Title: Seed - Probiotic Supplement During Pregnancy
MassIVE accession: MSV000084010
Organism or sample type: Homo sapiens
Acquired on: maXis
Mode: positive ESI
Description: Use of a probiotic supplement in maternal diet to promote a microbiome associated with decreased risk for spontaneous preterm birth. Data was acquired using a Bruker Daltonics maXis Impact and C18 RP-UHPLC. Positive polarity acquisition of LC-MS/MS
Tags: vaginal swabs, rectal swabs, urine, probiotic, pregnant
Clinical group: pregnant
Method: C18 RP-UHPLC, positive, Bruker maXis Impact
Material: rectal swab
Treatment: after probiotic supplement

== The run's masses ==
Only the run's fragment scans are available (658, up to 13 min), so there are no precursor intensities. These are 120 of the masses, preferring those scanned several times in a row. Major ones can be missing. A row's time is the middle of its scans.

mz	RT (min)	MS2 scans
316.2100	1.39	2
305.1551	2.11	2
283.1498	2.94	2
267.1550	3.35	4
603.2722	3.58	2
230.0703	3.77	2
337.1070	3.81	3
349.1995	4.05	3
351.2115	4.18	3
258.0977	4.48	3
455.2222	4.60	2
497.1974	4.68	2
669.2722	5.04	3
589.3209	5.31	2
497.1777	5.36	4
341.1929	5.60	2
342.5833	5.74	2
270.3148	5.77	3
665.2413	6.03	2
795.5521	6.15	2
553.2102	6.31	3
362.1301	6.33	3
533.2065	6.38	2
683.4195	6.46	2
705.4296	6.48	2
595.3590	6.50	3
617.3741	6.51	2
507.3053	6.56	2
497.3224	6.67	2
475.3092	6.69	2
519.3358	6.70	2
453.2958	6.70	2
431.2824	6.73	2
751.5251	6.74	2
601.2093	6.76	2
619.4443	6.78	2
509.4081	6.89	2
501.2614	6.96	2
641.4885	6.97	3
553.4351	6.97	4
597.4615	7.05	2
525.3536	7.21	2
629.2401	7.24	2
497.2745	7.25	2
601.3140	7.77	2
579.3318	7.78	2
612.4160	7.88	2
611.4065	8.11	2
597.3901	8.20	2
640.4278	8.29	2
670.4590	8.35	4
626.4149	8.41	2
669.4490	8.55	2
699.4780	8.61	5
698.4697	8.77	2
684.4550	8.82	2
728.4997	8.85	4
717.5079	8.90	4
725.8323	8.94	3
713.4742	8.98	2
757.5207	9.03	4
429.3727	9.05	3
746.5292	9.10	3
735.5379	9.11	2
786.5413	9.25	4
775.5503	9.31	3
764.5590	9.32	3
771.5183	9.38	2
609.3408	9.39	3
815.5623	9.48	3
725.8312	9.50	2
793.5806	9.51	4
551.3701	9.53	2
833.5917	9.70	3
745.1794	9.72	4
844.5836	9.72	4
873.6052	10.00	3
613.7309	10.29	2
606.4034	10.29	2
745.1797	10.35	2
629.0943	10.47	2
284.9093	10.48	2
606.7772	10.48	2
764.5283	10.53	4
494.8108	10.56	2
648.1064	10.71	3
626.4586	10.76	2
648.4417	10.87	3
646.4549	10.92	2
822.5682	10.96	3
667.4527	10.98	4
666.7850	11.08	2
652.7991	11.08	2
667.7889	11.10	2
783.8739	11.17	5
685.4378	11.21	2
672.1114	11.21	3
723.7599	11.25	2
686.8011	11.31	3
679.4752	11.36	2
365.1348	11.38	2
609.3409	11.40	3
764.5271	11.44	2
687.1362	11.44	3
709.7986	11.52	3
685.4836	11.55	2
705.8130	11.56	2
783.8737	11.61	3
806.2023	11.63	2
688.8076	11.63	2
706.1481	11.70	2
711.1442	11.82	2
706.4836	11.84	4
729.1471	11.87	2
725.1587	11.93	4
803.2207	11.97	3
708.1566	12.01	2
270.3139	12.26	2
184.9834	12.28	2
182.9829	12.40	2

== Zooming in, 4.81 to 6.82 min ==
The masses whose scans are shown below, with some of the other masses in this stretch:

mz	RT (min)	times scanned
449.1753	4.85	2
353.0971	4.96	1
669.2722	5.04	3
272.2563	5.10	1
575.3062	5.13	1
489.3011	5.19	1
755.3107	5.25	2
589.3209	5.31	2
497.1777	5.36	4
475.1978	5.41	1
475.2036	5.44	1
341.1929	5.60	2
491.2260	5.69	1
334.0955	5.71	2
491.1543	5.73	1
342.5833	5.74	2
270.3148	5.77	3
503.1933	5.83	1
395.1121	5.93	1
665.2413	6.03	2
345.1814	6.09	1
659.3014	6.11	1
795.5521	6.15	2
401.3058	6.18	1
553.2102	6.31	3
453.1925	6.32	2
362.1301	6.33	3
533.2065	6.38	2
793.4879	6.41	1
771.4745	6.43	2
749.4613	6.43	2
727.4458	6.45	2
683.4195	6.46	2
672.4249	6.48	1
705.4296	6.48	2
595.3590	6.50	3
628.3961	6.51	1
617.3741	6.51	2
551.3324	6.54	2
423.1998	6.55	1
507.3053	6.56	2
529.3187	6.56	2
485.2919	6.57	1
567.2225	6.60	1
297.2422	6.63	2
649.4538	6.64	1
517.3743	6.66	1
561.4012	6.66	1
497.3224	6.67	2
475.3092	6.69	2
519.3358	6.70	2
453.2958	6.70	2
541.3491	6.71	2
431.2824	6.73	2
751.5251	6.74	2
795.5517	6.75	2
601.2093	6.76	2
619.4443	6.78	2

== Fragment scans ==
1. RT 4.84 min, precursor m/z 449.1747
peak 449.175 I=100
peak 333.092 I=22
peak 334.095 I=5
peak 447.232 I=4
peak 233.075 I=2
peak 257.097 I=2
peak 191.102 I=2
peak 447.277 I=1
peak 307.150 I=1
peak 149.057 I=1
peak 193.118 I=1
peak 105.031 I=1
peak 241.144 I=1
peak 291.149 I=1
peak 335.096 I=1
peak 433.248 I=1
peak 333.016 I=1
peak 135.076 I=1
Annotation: Tentative composition C21H30NaO9+. A better scan would help confirm this. Confidence 0.70.
Assigned peaks: 105.031 = C5H6NaO+ | 149.057 = C7H10NaO2+ | 193.118 = C10H18NaO2+ | 257.097 = C10H18NaO6+ | 307.150 = C15H24NaO5+ | 333.092 = C15H18NaO7+ | 449.175 = precursor

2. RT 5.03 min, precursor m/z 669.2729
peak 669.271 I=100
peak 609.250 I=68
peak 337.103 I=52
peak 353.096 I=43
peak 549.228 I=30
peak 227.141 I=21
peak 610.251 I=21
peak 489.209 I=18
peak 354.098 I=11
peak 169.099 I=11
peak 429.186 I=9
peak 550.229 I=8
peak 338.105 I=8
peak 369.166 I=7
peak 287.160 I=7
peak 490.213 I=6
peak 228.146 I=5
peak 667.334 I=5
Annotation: Tentative composition C30H46NaO15+. Confidence 0.69.
Assigned peaks: 287.160 = C16H24NaO3+ | 369.166 = C20H26NaO5+ | 429.186 = C22H30NaO7+ | 489.209 = C24H34NaO9+ | 609.250 = C28H42NaO13+ loss of C2H4O2 | 669.271 = precursor

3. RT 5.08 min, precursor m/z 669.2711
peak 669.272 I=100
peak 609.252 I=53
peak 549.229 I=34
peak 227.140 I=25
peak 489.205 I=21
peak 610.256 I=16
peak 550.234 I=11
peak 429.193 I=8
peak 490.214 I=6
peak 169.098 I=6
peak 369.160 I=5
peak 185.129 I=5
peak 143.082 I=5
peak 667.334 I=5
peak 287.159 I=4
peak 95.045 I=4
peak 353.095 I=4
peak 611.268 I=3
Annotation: Tentative composition C30H46NaO15+. A better scan would help confirm this. Confidence 0.72.
Assigned peaks: 95.045 = C4H8NaO+ | 227.140 = C14H20NaO+ | 489.205 = C24H34NaO9+ | 609.252 = C28H42NaO13+ loss of C2H4O2 | 669.272 = precursor

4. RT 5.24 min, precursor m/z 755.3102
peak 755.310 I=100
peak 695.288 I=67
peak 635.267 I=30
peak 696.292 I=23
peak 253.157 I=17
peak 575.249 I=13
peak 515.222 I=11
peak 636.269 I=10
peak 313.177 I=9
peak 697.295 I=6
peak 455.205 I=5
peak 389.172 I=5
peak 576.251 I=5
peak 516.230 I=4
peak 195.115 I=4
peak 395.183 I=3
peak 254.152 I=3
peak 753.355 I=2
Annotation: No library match. Formula candidates: C43H47O12+, score 0.08. Losses from the precursor: C2H4O2 to 695.288, C6H12O6 to 575.249.

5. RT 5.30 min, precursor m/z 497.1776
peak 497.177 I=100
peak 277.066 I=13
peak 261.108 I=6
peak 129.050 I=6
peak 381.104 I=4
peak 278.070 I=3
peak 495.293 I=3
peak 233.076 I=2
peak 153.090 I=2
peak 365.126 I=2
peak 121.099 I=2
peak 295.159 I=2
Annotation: Ion C25H30NaO9+, likely [M+Na]+ of C25H30O9; structure open. Confidence 0.90. Class: Benzene and substituted derivatives. A better scan would help confirm this.
Assigned peaks: 233.076 = C11H14NaO4+ | 261.108 = C13H18NaO4+ | 277.066 = C12H14NaO6+ | 365.126 = C18H21O8+ | 497.177 = precursor

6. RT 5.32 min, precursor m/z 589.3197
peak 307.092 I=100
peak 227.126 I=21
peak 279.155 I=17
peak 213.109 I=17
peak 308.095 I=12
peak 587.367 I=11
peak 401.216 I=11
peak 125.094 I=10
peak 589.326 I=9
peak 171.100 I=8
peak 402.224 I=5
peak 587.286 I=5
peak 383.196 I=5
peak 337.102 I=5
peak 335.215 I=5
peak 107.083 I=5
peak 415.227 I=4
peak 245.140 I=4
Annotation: The ion is C29H49O12+. A better scan would help confirm this. Some main peaks are unassigned, so the spectrum may be mixed.

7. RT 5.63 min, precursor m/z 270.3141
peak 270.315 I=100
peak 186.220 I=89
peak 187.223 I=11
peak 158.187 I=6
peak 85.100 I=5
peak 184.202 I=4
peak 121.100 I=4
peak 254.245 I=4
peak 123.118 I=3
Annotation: The ion is C18H40N+. A better scan would help confirm this.

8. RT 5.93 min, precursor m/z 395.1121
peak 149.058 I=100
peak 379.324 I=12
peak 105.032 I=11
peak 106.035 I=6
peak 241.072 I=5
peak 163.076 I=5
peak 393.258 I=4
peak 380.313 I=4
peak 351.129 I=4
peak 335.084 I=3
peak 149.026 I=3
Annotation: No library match. Formula candidates: C19H19F3N2O2P+, score 0.13.

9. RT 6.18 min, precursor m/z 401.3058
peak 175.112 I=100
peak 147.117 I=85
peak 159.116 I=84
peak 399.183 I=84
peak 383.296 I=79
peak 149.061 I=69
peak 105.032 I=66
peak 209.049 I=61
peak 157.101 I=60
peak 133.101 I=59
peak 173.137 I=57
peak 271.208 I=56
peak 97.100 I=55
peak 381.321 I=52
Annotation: Tentative composition C26H41O3+. Confidence 0.80.
Assigned peaks: 97.100 = C7H13+ | 105.032 = C7H5O+ | 133.101 = C10H13+ | 147.117 = C11H15+ | 149.061 = C9H9O2+ | 157.101 = C12H13+ | 159.116 = C12H15+ | 175.112 = C12H15O+ | 271.208 = C19H27O+ | 383.296 = C26H39O2+ loss of H2O
Possible structures for C26H40O3 [M+H]+ (probability): Prasterone enanthate, CCCCCCC(=O)OC1CCC2(C)C(=CCC3C4CCC(=O)C4(C)CCC32)C1 (0.16) | CC1CCC2(CC3C(CC4C5CC=C6CC(O)CCC6(C)C5CCC34C)O2)OC1 (0.11) | none of these (0.73)

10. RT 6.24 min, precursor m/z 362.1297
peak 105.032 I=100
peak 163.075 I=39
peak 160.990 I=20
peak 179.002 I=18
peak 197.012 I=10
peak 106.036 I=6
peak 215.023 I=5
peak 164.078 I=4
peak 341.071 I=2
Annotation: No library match. Formula: undetermined.

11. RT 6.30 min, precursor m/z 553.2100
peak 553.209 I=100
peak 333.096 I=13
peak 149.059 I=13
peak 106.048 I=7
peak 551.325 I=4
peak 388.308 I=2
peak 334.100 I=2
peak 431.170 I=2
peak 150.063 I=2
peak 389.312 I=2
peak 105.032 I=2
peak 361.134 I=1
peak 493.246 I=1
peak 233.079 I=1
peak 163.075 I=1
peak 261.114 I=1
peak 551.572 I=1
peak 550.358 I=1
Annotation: Ion C28H34NaO10+, likely [M+Na]+ of C28H34O10; structure open. Confidence 0.72.
Assigned peaks: 261.114 = C15H17O4+ | 553.209 = precursor

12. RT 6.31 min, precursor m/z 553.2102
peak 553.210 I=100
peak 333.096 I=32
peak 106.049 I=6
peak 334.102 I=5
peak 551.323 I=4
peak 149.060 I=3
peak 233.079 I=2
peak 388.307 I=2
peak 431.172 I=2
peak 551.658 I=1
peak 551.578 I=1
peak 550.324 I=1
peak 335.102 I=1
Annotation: Ion C28H34NaO10+, likely [M+Na]+ of C28H34O10; structure open. Confidence 0.71.
Assigned peaks: 149.060 = C9H9O2+ | 553.210 = precursor
Possible structures for C28H34O10 [M+Na]+ (probability): bis[2-(2-benzoyloxyethoxy)ethyl] hexanedioate, O=C(CCCCC(=O)OCCOCCOC(=O)c1ccccc1)OCCOCCOC(=O)c1ccccc1 (0.07) | O=C(CCC(=O)OCCOCCOC(=O)c1ccccc1)OCCCOCCCOC(=O)c1ccccc1 (in silico) (0.04) | none of these (0.89)

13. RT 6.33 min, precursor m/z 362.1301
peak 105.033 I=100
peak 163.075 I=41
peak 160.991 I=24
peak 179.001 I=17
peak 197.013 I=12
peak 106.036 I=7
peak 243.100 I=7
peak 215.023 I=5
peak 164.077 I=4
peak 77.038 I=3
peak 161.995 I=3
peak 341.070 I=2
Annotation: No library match. Formula: undetermined.

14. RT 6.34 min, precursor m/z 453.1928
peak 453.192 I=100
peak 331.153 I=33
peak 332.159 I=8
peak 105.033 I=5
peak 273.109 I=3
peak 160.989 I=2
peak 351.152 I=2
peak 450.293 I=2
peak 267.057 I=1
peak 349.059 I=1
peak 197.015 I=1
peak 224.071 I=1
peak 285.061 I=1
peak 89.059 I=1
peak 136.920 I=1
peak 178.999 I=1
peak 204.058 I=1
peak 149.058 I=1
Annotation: Tentative composition C24H30NaO7+. A better scan would help confirm this. Confidence 0.78.
Assigned peaks: 105.033 = C7H5O+ | 273.109 = C14H18NaO4+ | 453.192 = precursor

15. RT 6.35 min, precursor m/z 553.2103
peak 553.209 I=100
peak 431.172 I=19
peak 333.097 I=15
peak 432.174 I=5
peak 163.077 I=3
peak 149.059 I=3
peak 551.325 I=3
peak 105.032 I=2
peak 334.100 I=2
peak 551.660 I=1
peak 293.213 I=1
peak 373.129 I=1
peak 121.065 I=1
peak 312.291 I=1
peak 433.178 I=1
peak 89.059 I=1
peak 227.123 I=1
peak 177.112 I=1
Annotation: Ion C28H34NaO10+, likely [M+Na]+ of C28H34O10; structure open. Confidence 0.71.
Assigned peaks: 121.065 = C8H9O+ | 163.077 = C10H11O2+ | 293.213 = C18H29O3+ | 553.209 = precursor
Possible structures for C28H34O10 [M+Na]+ (probability): bis[2-(2-benzoyloxyethoxy)ethyl] hexanedioate, O=C(CCCCC(=O)OCCOCCOC(=O)c1ccccc1)OCCOCCOC(=O)c1ccccc1 (0.07) | O=C(CCC(=O)OCCOCCOC(=O)c1ccccc1)OCCCOCCCOC(=O)c1ccccc1 (in silico) (0.04) | none of these (0.89)

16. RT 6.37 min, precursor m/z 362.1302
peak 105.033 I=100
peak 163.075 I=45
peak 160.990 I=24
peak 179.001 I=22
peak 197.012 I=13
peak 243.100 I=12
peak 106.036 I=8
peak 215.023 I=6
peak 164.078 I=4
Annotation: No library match. Formula: undetermined.

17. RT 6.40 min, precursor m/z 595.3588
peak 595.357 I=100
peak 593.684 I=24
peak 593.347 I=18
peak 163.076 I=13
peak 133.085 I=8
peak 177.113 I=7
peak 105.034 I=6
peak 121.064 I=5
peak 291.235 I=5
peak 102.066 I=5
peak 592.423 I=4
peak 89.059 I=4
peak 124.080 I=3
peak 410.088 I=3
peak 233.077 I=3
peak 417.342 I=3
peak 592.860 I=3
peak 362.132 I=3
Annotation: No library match. Formula: undetermined. Small ions: 89.059 C4H9O2+.

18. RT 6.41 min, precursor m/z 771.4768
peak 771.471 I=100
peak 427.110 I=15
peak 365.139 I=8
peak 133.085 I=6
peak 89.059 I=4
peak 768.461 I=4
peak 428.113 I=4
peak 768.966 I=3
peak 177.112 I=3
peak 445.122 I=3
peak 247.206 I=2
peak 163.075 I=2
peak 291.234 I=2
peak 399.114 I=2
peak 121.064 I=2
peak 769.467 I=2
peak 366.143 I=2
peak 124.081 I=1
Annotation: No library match. Formula: undetermined. Small ions: 89.059 C4H9O2+.

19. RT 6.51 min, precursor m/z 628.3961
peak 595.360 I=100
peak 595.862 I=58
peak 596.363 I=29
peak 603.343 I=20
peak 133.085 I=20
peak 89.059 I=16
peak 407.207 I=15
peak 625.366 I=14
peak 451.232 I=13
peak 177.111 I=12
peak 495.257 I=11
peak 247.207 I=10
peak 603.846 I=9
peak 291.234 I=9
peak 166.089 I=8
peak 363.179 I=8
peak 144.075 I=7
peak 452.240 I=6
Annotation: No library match. Formula: undetermined. Small ions: 144.075 C5H10N3O2+, 89.059 C4H9O2+.

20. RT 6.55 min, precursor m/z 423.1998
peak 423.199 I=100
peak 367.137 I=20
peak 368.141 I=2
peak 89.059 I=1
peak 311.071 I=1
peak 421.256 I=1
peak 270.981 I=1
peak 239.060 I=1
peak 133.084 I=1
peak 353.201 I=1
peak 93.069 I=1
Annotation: Ion C20H32NaO8+, likely [M+Na]+ of C20H32O8; structure open. Another ion of the same compound would help confirm this. Confidence 0.77.
Assigned peaks: 89.059 = C4H9O2+ | 311.071 = C12H16NaO8+ | 367.137 = C16H24NaO8+ loss of C4H8 | 423.199 = precursor

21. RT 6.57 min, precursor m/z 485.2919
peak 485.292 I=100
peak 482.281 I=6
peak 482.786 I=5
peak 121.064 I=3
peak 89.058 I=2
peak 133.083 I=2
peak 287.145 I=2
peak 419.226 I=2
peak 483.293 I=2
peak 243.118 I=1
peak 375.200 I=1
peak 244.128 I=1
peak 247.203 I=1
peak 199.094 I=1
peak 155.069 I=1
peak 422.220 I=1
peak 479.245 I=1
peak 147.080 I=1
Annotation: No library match. Formula: undetermined. Small ions: 89.058 C4H9O2+.

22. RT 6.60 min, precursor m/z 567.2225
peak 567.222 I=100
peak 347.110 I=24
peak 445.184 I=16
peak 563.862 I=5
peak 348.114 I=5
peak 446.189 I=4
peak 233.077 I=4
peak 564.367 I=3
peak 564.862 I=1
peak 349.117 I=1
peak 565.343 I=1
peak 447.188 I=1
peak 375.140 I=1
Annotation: Tentative composition C29H36NaO10+. A better scan would help confirm this. Confidence 0.72.
Assigned peaks: 233.077 = C11H14NaO4+ | 567.222 = precursor

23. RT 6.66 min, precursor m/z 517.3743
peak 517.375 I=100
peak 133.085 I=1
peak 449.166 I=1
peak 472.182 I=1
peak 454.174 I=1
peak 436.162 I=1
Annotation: Tentative composition C26H54NaO8+. Another ion of the same compound would help confirm this.

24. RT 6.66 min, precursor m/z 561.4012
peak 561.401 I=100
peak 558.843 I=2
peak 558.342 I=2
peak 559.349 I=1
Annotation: Tentative composition C28H58NaO9+. A better scan would help confirm this.

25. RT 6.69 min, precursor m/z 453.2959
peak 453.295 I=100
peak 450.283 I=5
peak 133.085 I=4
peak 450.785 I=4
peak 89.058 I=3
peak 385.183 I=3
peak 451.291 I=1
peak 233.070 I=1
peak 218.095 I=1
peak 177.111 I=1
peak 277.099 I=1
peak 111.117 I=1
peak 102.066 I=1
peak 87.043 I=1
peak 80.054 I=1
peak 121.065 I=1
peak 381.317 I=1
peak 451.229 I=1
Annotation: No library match. Formula: undetermined. Small ions: 111.117 C8H15+, 87.043 C4H7O2+.

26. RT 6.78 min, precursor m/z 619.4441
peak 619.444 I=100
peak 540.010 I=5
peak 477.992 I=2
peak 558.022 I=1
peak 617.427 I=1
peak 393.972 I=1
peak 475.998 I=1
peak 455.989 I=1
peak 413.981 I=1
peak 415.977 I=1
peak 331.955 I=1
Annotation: Tentative composition C31H64NaO10+. Another ion of the same compound would help confirm this.

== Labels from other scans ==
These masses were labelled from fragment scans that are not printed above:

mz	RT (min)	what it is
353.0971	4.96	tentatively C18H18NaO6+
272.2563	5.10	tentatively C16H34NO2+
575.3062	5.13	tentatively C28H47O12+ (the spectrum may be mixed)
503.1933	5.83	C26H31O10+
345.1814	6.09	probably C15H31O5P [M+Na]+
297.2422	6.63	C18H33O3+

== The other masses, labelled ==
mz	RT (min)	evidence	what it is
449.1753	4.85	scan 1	tentatively C21H30NaO9+
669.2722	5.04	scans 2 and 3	tentatively C30H46NaO15+
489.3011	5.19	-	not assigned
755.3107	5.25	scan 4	not assigned
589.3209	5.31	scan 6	probably C29H49O12+ (the spectrum may be mixed)
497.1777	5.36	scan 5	probably C25H30O9 [M+Na]+
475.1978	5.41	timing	probably [M+H]+ of the molecule that gives 497.1777 (C25H30O9)
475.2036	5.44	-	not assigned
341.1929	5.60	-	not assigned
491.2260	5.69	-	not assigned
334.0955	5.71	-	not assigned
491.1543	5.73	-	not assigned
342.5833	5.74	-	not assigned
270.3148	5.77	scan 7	probably C18H40N+
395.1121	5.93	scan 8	not assigned
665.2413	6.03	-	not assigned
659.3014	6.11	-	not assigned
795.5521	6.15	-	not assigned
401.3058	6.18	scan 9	tentatively C26H41O3+
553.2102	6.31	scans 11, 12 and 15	probably C28H34O10 [M+Na]+
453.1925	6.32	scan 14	tentatively C24H30NaO7+
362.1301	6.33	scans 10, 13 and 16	not assigned
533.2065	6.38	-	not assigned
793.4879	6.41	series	likely an ethoxylated polymer, in a series 44.026 Da apart in neutral mass
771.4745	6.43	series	likely an ethoxylated polymer, in a series 44.026 Da apart in neutral mass
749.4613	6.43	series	likely an ethoxylated polymer, in a series 44.026 Da apart in neutral mass
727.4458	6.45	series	likely an ethoxylated polymer, in a series 44.026 Da apart in neutral mass
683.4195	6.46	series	likely an ethoxylated polymer, in a series 44.026 Da apart in neutral mass
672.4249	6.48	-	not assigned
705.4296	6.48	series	likely an ethoxylated polymer, in a series 44.026 Da apart in neutral mass
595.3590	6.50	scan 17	not assigned
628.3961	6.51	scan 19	not assigned
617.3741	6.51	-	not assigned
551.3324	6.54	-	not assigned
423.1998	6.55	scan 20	probably C20H32O8 [M+Na]+
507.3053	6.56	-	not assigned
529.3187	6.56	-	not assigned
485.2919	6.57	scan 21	not assigned
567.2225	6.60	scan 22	tentatively C29H36NaO10+
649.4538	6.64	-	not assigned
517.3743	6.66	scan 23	tentatively C26H54NaO8+
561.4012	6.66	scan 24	tentatively C28H58NaO9+
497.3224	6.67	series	likely an ethoxylated polymer, in a series 44.026 Da apart in neutral mass
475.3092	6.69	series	likely an ethoxylated polymer, in a series 44.026 Da apart in neutral mass
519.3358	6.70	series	likely an ethoxylated polymer, in a series 44.026 Da apart in neutral mass
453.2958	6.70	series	likely an ethoxylated polymer, in a series 44.026 Da apart in neutral mass
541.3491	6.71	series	likely an ethoxylated polymer, in a series 44.026 Da apart in neutral mass
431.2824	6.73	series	likely an ethoxylated polymer, in a series 44.026 Da apart in neutral mass
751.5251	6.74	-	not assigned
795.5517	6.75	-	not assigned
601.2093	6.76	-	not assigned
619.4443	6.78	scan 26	tentatively C31H64NaO10+

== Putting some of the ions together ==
- At 5.36 min, 2 masses probably come from one molecule, C25H30O9: 497.1777 [M+Na]+ and 475.1978 [M+H]+.